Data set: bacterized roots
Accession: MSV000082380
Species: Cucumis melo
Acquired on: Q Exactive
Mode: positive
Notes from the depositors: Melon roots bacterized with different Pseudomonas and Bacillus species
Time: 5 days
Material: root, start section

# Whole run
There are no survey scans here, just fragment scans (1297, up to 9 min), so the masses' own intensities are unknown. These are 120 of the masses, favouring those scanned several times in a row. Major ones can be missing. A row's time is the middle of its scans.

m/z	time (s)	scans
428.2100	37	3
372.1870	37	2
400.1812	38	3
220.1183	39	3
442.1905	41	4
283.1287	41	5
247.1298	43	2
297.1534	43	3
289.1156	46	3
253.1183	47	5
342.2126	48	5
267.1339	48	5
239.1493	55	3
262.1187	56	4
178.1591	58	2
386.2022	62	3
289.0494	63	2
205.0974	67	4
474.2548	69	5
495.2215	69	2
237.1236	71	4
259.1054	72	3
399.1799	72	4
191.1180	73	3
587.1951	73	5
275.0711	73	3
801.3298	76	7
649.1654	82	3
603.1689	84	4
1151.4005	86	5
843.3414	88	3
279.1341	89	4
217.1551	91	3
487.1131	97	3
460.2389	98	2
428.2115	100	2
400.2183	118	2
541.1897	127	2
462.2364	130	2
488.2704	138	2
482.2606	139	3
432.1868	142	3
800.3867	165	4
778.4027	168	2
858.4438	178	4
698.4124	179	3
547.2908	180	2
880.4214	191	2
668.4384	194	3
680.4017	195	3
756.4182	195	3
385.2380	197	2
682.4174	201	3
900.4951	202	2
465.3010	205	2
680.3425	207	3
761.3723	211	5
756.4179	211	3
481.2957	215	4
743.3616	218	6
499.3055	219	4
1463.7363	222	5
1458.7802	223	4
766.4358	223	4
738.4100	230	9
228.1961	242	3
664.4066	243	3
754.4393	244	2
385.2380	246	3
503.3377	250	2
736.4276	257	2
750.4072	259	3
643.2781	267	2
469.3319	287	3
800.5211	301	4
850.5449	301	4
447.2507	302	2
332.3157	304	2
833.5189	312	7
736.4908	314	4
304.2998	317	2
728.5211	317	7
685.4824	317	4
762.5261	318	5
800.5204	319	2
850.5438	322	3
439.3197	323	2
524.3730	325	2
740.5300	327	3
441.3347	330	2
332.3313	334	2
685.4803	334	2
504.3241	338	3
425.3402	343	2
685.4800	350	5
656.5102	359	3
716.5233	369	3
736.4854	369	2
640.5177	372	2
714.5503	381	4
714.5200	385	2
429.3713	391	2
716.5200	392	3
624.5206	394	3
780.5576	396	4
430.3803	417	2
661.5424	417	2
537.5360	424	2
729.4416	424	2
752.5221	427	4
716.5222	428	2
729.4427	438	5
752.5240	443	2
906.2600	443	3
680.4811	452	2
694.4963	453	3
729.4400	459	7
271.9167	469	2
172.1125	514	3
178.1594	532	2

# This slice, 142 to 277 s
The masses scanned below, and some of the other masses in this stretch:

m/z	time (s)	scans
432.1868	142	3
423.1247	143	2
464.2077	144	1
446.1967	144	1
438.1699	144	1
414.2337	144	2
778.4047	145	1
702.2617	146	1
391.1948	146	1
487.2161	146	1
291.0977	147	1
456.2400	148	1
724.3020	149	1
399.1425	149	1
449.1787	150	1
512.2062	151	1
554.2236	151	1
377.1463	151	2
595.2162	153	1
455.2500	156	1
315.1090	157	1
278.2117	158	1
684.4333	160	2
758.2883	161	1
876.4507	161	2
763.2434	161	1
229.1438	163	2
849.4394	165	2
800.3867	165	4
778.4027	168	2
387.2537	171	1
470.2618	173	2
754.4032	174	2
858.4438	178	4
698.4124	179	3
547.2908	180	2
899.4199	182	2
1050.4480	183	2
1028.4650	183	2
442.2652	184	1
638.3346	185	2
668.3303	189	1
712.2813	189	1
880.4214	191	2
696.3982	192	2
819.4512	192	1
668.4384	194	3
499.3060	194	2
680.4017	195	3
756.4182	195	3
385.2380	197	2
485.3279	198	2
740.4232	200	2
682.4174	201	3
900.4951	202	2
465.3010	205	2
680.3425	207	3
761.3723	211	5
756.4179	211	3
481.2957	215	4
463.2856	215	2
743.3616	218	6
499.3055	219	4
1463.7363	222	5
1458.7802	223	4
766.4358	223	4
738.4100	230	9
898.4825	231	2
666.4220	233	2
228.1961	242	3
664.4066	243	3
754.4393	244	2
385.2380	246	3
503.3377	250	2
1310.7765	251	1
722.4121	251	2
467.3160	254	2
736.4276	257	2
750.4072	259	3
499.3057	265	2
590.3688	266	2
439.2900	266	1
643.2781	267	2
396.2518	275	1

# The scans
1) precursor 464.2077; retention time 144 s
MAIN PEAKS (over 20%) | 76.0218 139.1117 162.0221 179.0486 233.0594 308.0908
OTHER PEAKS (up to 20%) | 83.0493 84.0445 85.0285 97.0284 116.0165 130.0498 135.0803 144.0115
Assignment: C19H34N3O8S+; most likely C19H33N3O8S as [M+H]+. No structure assigned. Class: Carboxylic acids and derivatives.
Ranked candidates for C19H33N3O8S [M+H]+:
- GSHNA, CCCCCC1OC(O)CC1SCC(NC(=O)CCC(N)C(=O)O)C(=O)NCC(=O)O, p=0.43
- 4-hydroxynonenal glutathione, CCCCCC(O)C(CC=O)SCC(NC(=O)CCC(N)C(=O)O)C(=O)NCC(=O)O, p=0.22
- CCCCCC(O)CC=C(O)NC(CCC(=O)NC(CS)C(=O)NCC(=O)O)C(=O)O, p=0.03
- other, p=0.32
Peaks:
- 76.0218 C2H6NS+
- 83.0493 C5H7O+
- 84.0445 C4H6NO+
- 85.0285 C4H5O2+
- 97.0284 C5H5O2+
- 116.0165 C4H6NOS+
- 130.0498 C5H8NO3+
- 135.0803 C9H11O+
- 139.1117 C9H15O+
- 144.0115 C5H6NO2S+
- 162.0221 C5H8NO3S+
- 308.0908 C10H18N3O6S+

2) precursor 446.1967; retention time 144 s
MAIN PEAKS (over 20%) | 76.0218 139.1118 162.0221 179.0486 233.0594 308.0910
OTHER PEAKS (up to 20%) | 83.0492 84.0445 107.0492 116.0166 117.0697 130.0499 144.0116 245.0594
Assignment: Appears at about the same time as scan 1, and the two masses fit one molecule, C19H33N3O8S, as [M+H]+ there and [M+H-H2O]+ here. That would make the ion C19H32N3O7S+.
Peaks:
- 76.0218 C2H6NS+
- 83.0492 C5H7O+
- 84.0445 C4H6NO+
- 116.0166 C4H6NOS+
- 130.0499 C5H8NO3+
- 139.1118 C9H15O+
- 144.0116 C5H6NO2S+
- 162.0221 C5H8NO3S+
- 308.0910 C10H18N3O6S+

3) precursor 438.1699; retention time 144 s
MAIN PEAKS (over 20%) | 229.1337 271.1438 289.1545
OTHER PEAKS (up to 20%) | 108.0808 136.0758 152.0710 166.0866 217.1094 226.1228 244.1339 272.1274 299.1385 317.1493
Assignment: Ranked ion formulas (unconfirmed): C20H28N3O6S+ 0.69. Top candidate: [M+H]+ of C20H27N3O6S. Under C20H28N3O6S+: assigned ions: 317.1493 C17H21N2O4+, 299.1385 C17H19N2O3+, 289.1545 C16H21N2O3+, 271.1438 C16H19N2O2+, 229.1337 C14H17N2O+, 166.0866 C9H12NO2+, 152.0710 C8H10NO2+, 136.0758 C8H10NO+.

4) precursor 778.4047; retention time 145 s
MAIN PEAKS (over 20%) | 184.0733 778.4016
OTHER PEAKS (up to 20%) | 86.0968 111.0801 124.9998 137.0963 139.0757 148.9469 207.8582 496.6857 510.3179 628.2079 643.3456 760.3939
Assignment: Small ions: 137.0963 C9H13O+, 86.0968 C5H12N+.

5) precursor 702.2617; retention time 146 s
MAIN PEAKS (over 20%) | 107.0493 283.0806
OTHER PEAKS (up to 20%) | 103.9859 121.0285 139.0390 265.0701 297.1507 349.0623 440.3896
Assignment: C31H44NO17+; most likely C31H40O17 as [M+NH4]+. No structure assigned.
Peaks:
- 107.0493 C7H7O+
- 121.0285 C7H5O2+
- 139.0390 C7H7O3+
- 265.0701 C13H13O6+
- 283.0806 C13H15O7+
- 349.0623 C9H17O14+

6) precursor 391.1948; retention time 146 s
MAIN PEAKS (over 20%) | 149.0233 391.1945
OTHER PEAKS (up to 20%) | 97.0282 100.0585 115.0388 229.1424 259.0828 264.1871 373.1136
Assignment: Losses from the precursor: C6H10O5 to 229.1424. Small ions: 115.0388 C5H7O3+.

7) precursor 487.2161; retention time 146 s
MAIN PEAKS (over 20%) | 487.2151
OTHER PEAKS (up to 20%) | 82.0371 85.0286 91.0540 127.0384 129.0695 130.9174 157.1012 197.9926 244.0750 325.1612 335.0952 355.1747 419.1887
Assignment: Losses from the precursor: C5H8O4 to 355.1747. Small ions: 157.1012 C12H13+, 129.0695 C10H9+, 91.0540 C7H7+, 85.0286 C4H5O2+.

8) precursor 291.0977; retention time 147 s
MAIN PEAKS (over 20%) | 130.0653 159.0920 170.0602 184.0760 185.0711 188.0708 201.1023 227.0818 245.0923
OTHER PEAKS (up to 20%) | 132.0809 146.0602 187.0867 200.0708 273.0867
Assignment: Tentatively Malonyltryptophan, O=C(O)CC(=O)NC(Cc1c[nH]c2ccccc12)C(=O)O (C14H14N2O5, [M+H]+). Class: Carboxylic acids and derivatives.
Ranked candidates for C14H14N2O5 [M+H]+:
- Malonyltryptophan, O=C(O)CC(=O)NC(Cc1c[nH]c2ccccc12)C(=O)O, p=0.68
- other, p=0.32
Peaks:
- 130.0653 C9H8N+
- 132.0809 C9H10N+
- 146.0602 C9H8NO+
- 159.0920 C10H11N2+
- 170.0602 C11H8NO+
- 184.0760 C12H10NO+
- 185.0711 C11H9N2O+
- 187.0867 C11H11N2O+
- 188.0708 C11H10NO2+
- 200.0708 C12H10NO2+
- 201.1023 C12H13N2O+
- 227.0818 C13H11N2O2+
- 245.0923 C13H13N2O3+
- 273.0867 C14H13N2O4+

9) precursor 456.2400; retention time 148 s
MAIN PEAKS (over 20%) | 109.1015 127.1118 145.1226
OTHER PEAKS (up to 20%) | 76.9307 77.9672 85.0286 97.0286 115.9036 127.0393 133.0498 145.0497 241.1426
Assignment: Ranked ion formulas (unconfirmed): C26H34NO6+ 0.38. Small ions: 145.1226 C8H17O2+, 127.1118 C8H15O+, 127.0393 C6H7O3+, 109.1015 C8H13+, 97.0286 C5H5O2+, 85.0286 C4H5O2+.

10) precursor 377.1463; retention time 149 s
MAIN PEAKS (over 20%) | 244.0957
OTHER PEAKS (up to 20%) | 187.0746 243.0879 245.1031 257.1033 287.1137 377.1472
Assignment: [M+H]+ of C17H20N4O6, probably Riboflavin, Cc1cc2nc3c(=O)[nH]c(=O)nc-3n(CC(O)C(O)C(O)CO)c2cc1C. Class: Pteridines and derivatives. This scan alone may not settle the call.
Ranked candidates for C17H20N4O6 [M+H]+:
- Riboflavin, Cc1cc2nc3c(=O)[nH]c(=O)nc-3n(CC(O)C(O)C(O)CO)c2cc1C, p=0.73
- other, p=0.27
Peaks:
- 243.0879 C12H11N4O2+ (*n1c2nc(=O)[nH]c(=O)c-2nc2cc(C)c(C)cc21)
- 244.0957 C12H12N4O2+•
- 377.1472 precursor

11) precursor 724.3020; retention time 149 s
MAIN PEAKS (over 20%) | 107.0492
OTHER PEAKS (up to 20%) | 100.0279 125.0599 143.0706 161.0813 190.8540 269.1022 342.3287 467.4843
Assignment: Ranked ion formulas (unconfirmed): C31H50NO18+ 0.67. Top candidate: [M+NH4]+ of C31H46O18. Under C31H50NO18+: fragment formulas: 269.1022 C13H17O6+, 161.0813 C7H13O4+, 143.0706 C7H11O3+, 107.0492 C7H7O+.

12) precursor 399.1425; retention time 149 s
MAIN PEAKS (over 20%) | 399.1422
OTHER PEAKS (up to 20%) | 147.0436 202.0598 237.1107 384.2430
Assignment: Ion formula C20H24NaO7+; adduct and structure open.
Peaks:
- 147.0436 C9H7O2+
- 202.0598 C10H11NaO3+•
- 237.1107 C11H18NaO4+
- 399.1422 precursor

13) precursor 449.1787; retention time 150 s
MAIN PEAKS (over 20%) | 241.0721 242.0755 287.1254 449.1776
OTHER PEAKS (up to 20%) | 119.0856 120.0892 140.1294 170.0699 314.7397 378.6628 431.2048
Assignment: Losses from the precursor: C6H10O5 to 287.1254. Small ions: 119.0856 C9H11+.

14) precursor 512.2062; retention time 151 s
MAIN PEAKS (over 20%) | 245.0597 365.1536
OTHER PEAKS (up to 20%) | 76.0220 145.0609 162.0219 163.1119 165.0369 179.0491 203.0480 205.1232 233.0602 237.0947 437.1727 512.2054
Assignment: C23H34N3O8S+; most likely C23H33N3O8S as [M+H]+. No structure assigned. Class: Carboxylic acids and derivatives.
Ranked candidates for C23H33N3O8S [M+H]+:
- CCCC(SCC(NC(=O)CCC(N)C(=O)O)C(=O)NCC(=O)O)C1(C)OC(=O)C2=C1CCC=C2, p=0.15
- CC(C)(C)c1ccc(C(CC(=O)O)SCC(NC(=O)CCC(N)C(=O)O)C(=O)NCC(=O)O)cc1 (in silico), p=0.05
- other, p=0.80
Peaks:
- 76.0220 C2H6NS+
- 162.0219 C5H8NO3S+
- 163.1119 C11H15O+
- 205.1232 C13H17O2+
- 237.0947 C13H17O2S+
- 365.1536 C18H25N2O4S+
- 437.1727 C21H29N2O6S+
- 512.2054 precursor

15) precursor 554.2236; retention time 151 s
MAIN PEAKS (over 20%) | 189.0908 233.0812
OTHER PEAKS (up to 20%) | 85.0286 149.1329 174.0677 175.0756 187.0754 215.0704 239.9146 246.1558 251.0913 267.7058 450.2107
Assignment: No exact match. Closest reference: Isolariciresinol 9'-O-glucoside, COc1cc(C2c3cc(O)c(OC)cc3CC(CO)C2COC2OC(CO)C(O)C(O)C2O)ccc1O ([M+NH4]+ 540.2439), shifted by +13.9793 (+O -H2). That gives C26H32O12 ([M+NH4]+). The scaffold is a hypothesis.
Peaks:
- 175.0756 C11H11O2+
- 187.0754 C12H11O2+
- 189.0908 C12H13O2+
- 215.0704 C13H11O3+
- 233.0812 C13H13O4+
- 251.0913 C13H15O5+

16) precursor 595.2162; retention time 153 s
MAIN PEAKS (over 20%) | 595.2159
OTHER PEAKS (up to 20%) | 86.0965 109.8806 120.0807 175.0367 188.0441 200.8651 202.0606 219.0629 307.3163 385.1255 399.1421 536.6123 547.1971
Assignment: C30H36NaO11+; most likely C30H36O11 as [M+Na]+. No structure assigned.
Ranked candidates for C30H36O11 [M+Na]+:
- COc1cc(C(O)C(CO)Oc2ccc(C(O)C(CO)Oc3ccc(C=CCO)cc3OC)cc2OC)ccc1O (in silico), p=0.13
- COc1cc(C(O)C(CO)Oc2c(OC)cc(C3Oc4c(O)cc(CCCO)cc4C3CO)cc2OC)ccc1O (in silico), p=0.06
- COc1cc(C(O)C(CO)Oc2ccc(C3OC(c4ccc(O)c(OC)c4)C(CO)C3CO)cc2OC)ccc1O, p=0.03
- COc1ccc(C(O)C(CO)Oc2c(OC)cc(C3Oc4c(O)cc(CCCO)cc4C3CO)cc2OC)cc1O, p=0.03
- other, p=0.75
Peaks:
- 175.0367 C8H8NaO3+
- 202.0606 C10H11NaO3+•
- 219.0629 C10H12NaO4+
- 385.1255 C19H22NaO7+
- 595.2159 precursor

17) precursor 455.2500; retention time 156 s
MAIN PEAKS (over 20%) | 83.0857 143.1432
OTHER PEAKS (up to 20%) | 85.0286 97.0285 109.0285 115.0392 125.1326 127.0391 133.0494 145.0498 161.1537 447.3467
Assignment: Ion formula C20H39O11+; adduct and structure open. Class: Fatty Acyls.
Peaks:
- 83.0857 C6H11+
- 85.0286 C4H5O2+
- 97.0285 C5H5O2+
- 115.0392 C5H7O3+
- 125.1326 C9H17+
- 127.0391 C6H7O3+
- 133.0494 C5H9O4+
- 143.1432 C9H19O+
- 145.0498 C6H9O4+
- 161.1537 C9H21O2+

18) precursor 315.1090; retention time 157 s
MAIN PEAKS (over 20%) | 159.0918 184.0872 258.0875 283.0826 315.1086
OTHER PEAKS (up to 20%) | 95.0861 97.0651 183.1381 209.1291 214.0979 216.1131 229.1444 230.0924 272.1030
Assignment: C15H15N4O4+; most likely C15H14N4O4 as [M+H]+. No structure assigned. Class: Pteridines and derivatives.
Peaks:
- 95.0861 C7H11+
- 159.0918 C10H11N2+
- 184.0872 C11H10N3+
- 214.0979 C12H12N3O+
- 216.1131 C12H14N3O+
- 230.0924 C12H12N3O2+
- 258.0875 C13H12N3O3+
- 272.1030 C14H14N3O3+
- 283.0826 C14H11N4O3+
- 315.1086 precursor

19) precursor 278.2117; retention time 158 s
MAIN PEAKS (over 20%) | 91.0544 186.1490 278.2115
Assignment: C17H28NO2+; most likely C17H27NO2 as [M+H]+. No structure assigned.
Ranked candidates for C17H27NO2 [M+H]+:
- 1-(3,5-dimethylpiperidin-1-yl)-3-phenylmethoxypropan-2-ol, CC1CC(C)CN(CC(O)COCc2ccccc2)C1, p=0.35
- other, p=0.65
Peaks:
- 91.0544 C7H7+
- 186.1490 C10H20NO2+
- 278.2115 precursor

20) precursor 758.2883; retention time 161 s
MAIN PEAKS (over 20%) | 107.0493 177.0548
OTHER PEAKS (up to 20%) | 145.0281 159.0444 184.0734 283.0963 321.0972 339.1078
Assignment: C34H48NO18+; most likely C34H44O18 as [M+NH4]+. No structure assigned.
Ranked candidates for C34H44O18 [M+NH4]+:
- COc1cc(C=CC(=O)OC(C)(C)C(OC2OC(CO)C(O)C(O)C2O)C(=O)OCc2ccc(OC3OC(CO)C(O)C(O)C3O)cc2)ccc1O, p=0.24
- other, p=0.76
Peaks:
- 107.0493 C7H7O+
- 145.0281 C9H5O2+
- 159.0444 C10H7O2+
- 177.0548 C10H9O3+
- 321.0972 C16H17O7+
- 339.1078 C16H19O8+

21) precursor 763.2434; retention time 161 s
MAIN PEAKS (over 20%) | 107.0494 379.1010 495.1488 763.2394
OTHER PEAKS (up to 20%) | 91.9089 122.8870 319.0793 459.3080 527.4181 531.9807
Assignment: Elutes with scan 20, and the two masses fit one molecule, C34H44O18, as [M+NH4]+ there and [M+Na]+ here. That would make the ion C34H44NaO18+.
Peaks:
- 107.0494 C7H7O+
- 319.0793 C14H16NaO7+
- 763.2394 precursor

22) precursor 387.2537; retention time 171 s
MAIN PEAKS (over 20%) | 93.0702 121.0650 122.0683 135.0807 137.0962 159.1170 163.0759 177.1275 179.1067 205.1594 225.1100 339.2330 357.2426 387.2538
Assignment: Losses from the precursor: CH2O to 357.2426. Small ions: 159.1170 C12H15+, 137.0962 C9H13O+, 135.0807 C9H11O+, 121.0650 C8H9O+, 93.0702 C7H9+.

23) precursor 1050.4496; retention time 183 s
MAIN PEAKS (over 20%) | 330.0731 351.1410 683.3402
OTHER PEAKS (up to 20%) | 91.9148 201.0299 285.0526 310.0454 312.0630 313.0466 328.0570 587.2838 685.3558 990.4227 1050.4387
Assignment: Tentative composition C48H73N3NaO19S+. Another ion of the same compound would help confirm this.
Peaks:
- 990.4227 C46H69N3NaO17S+
- 1050.4387 precursor

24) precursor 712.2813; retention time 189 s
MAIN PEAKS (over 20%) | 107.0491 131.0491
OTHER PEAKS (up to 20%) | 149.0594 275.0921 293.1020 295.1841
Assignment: Ranked ion formulas (unconfirmed): C33H46NO16+ 0.71. Top candidate: [M+NH4]+ of C33H42O16. Under C33H46NO16+: fragment formulas: 293.1020 C15H17O6+, 275.0921 C15H15O5+, 149.0594 C9H9O2+, 131.0491 C9H7O+, 107.0491 C7H7O+.

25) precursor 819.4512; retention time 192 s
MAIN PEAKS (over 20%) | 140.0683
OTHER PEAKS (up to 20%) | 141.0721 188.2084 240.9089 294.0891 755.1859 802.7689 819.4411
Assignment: Ion formula C42H68NaO14+; adduct and structure open. This scan alone may not settle the call. Much of the strong signal is not assigned to this ion.

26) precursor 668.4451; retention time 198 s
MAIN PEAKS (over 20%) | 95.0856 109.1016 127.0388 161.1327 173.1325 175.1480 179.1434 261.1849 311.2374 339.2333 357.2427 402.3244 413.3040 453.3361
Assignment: Small ions: 173.1325 C13H17+, 161.1327 C12H17+, 109.1016 C8H13+, 95.0856 C7H11+.

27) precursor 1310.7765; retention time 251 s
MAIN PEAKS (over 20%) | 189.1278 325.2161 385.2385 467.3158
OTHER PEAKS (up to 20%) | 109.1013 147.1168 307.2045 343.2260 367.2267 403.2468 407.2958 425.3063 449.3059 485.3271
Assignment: C72H112NO20+; most likely C36H54O10 as [2M+NH4]+. No structure assigned. Class: Steroids and steroid derivatives. Another ion of the same compound would help confirm this.
Peaks:
- 109.1013 C8H13+
- 147.1168 C11H15+
- 189.1278 C13H17O+
- 307.2045 C22H27O+
- 325.2161 C22H29O2+
- 343.2260 C22H31O3+
- 367.2267 C24H31O3+
- 385.2385 C24H33O4+
- 403.2468 C24H35O5+
- 407.2958 C28H39O2+
- 425.3063 C28H41O3+
- 449.3059 C30H41O3+
- 467.3158 C30H43O4+
- 485.3271 C30H45O5+

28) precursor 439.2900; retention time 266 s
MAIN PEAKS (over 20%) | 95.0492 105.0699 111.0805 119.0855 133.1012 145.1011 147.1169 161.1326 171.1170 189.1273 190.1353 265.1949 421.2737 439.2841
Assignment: Ranked ion formulas (unconfirmed): C21H43O9+ 0.35. Small ions: 171.1170 C13H15+, 161.1326 C12H17+, 147.1169 C11H15+, 145.1011 C11H13+, 133.1012 C10H13+, 119.0855 C9H11+, 111.0805 C7H11O+, 105.0699 C8H9+, 95.0492 C6H7O+.

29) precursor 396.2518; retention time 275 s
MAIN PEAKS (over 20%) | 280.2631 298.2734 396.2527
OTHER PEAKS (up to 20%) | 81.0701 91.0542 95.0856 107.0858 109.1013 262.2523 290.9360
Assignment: C18H39NO6P+; most likely C18H38NO6P as [M+H]+. No structure assigned.
Peaks:
- 81.0701 C6H9+
- 91.0542 C7H7+
- 95.0856 C7H11+
- 107.0858 C8H11+
- 109.1013 C8H13+
- 298.2734 C18H36NO2+
- 396.2527 precursor

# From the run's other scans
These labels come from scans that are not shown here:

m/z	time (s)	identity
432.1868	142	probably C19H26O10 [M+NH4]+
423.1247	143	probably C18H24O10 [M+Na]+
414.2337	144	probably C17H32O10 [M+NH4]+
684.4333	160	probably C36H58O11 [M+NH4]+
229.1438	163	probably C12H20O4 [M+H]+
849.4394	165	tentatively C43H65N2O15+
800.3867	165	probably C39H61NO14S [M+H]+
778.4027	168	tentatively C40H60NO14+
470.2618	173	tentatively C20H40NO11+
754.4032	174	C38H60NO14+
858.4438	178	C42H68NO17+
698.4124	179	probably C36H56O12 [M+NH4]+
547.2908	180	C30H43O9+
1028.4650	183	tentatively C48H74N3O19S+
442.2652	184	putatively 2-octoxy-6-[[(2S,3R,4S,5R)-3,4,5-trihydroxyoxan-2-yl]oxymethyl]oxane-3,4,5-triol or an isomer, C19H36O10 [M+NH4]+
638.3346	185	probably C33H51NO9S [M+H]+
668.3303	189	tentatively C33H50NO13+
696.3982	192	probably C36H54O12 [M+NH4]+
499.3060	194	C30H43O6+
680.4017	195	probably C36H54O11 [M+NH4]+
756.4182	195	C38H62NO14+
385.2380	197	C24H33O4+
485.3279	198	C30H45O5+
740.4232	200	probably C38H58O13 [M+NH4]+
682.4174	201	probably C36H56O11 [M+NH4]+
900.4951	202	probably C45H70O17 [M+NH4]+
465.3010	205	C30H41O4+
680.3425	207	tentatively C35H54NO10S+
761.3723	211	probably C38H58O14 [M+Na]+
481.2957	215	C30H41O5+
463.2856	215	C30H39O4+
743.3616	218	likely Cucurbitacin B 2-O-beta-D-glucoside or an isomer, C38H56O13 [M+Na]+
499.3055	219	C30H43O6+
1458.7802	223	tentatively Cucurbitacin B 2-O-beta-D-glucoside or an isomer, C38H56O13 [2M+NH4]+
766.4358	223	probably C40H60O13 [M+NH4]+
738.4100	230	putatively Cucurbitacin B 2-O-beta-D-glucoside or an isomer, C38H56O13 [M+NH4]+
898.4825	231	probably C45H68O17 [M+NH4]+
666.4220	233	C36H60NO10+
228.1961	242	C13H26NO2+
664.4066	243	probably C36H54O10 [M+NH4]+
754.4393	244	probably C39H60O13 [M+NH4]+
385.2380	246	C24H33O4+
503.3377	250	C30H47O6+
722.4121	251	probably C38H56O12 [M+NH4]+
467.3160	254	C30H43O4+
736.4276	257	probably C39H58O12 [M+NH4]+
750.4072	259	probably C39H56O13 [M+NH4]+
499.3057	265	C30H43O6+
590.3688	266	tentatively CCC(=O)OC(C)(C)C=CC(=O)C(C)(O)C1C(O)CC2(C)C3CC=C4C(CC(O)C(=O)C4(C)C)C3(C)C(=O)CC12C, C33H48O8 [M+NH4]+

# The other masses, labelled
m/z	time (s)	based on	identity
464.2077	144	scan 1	probably C19H33N3O8S [M+H]+
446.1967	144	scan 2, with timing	probably [M+H-H2O]+ of the molecule that gives 464.2077 (C19H33N3O8S)
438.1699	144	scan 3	unknown
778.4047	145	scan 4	unknown
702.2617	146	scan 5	probably C31H40O17 [M+NH4]+
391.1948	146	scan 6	unknown
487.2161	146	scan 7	unknown
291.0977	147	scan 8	tentatively Malonyltryptophan, C14H14N2O5 [M+H]+
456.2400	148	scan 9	unknown
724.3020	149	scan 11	unknown
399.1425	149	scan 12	C20H24NaO7+
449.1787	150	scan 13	unknown
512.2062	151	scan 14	probably C23H33N3O8S [M+H]+
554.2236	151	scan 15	probably C26H32O12 [M+NH4]+
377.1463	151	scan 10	likely Riboflavin, C17H20N4O6 [M+H]+
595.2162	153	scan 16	probably C30H36O11 [M+Na]+
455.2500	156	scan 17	C20H39O11+
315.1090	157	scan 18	probably C15H14N4O4 [M+H]+
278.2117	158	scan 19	probably C17H27NO2 [M+H]+
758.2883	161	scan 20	probably C34H44O18 [M+NH4]+
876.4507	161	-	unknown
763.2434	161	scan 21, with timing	probably [M+Na]+ of the molecule that gives 758.2883 (C34H44O18)
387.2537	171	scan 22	unknown
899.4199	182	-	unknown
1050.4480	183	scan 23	tentatively C48H73N3NaO19S+
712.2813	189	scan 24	unknown
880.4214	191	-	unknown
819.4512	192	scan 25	probably C42H68NaO14+ (the spectrum may be mixed)
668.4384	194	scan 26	unknown
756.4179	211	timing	probably [M+NH4]+ of the molecule that gives 761.3723 (C38H58O14)
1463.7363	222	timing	probably [2M+Na]+ of the molecule that gives 743.3616 (likely Cucurbitacin B 2-O-beta-D-glucoside or an isomer)
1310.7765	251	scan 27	probably C36H54O10 [2M+NH4]+
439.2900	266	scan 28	unknown
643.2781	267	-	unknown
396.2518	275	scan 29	probably C18H38NO6P [M+H]+

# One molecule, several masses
- At 144 s, 2 masses probably come from one molecule, C19H33N3O8S: 464.2077 [M+H]+ and 446.1967 [M+H-H2O]+.
- At 161 s, 2 masses probably come from one molecule, C34H44O18: 758.2883 [M+NH4]+ and 763.2434 [M+Na]+.
- At 211 s, 2 masses probably come from one molecule, C38H58O14: 761.3723 [M+Na]+ and 756.4179 [M+NH4]+.
- At 218 s, 2 masses probably come from one molecule, likely Cucurbitacin B 2-O-beta-D-glucoside or an isomer (C38H56O13): 743.3616 [M+Na]+ and 1463.7363 [2M+Na]+.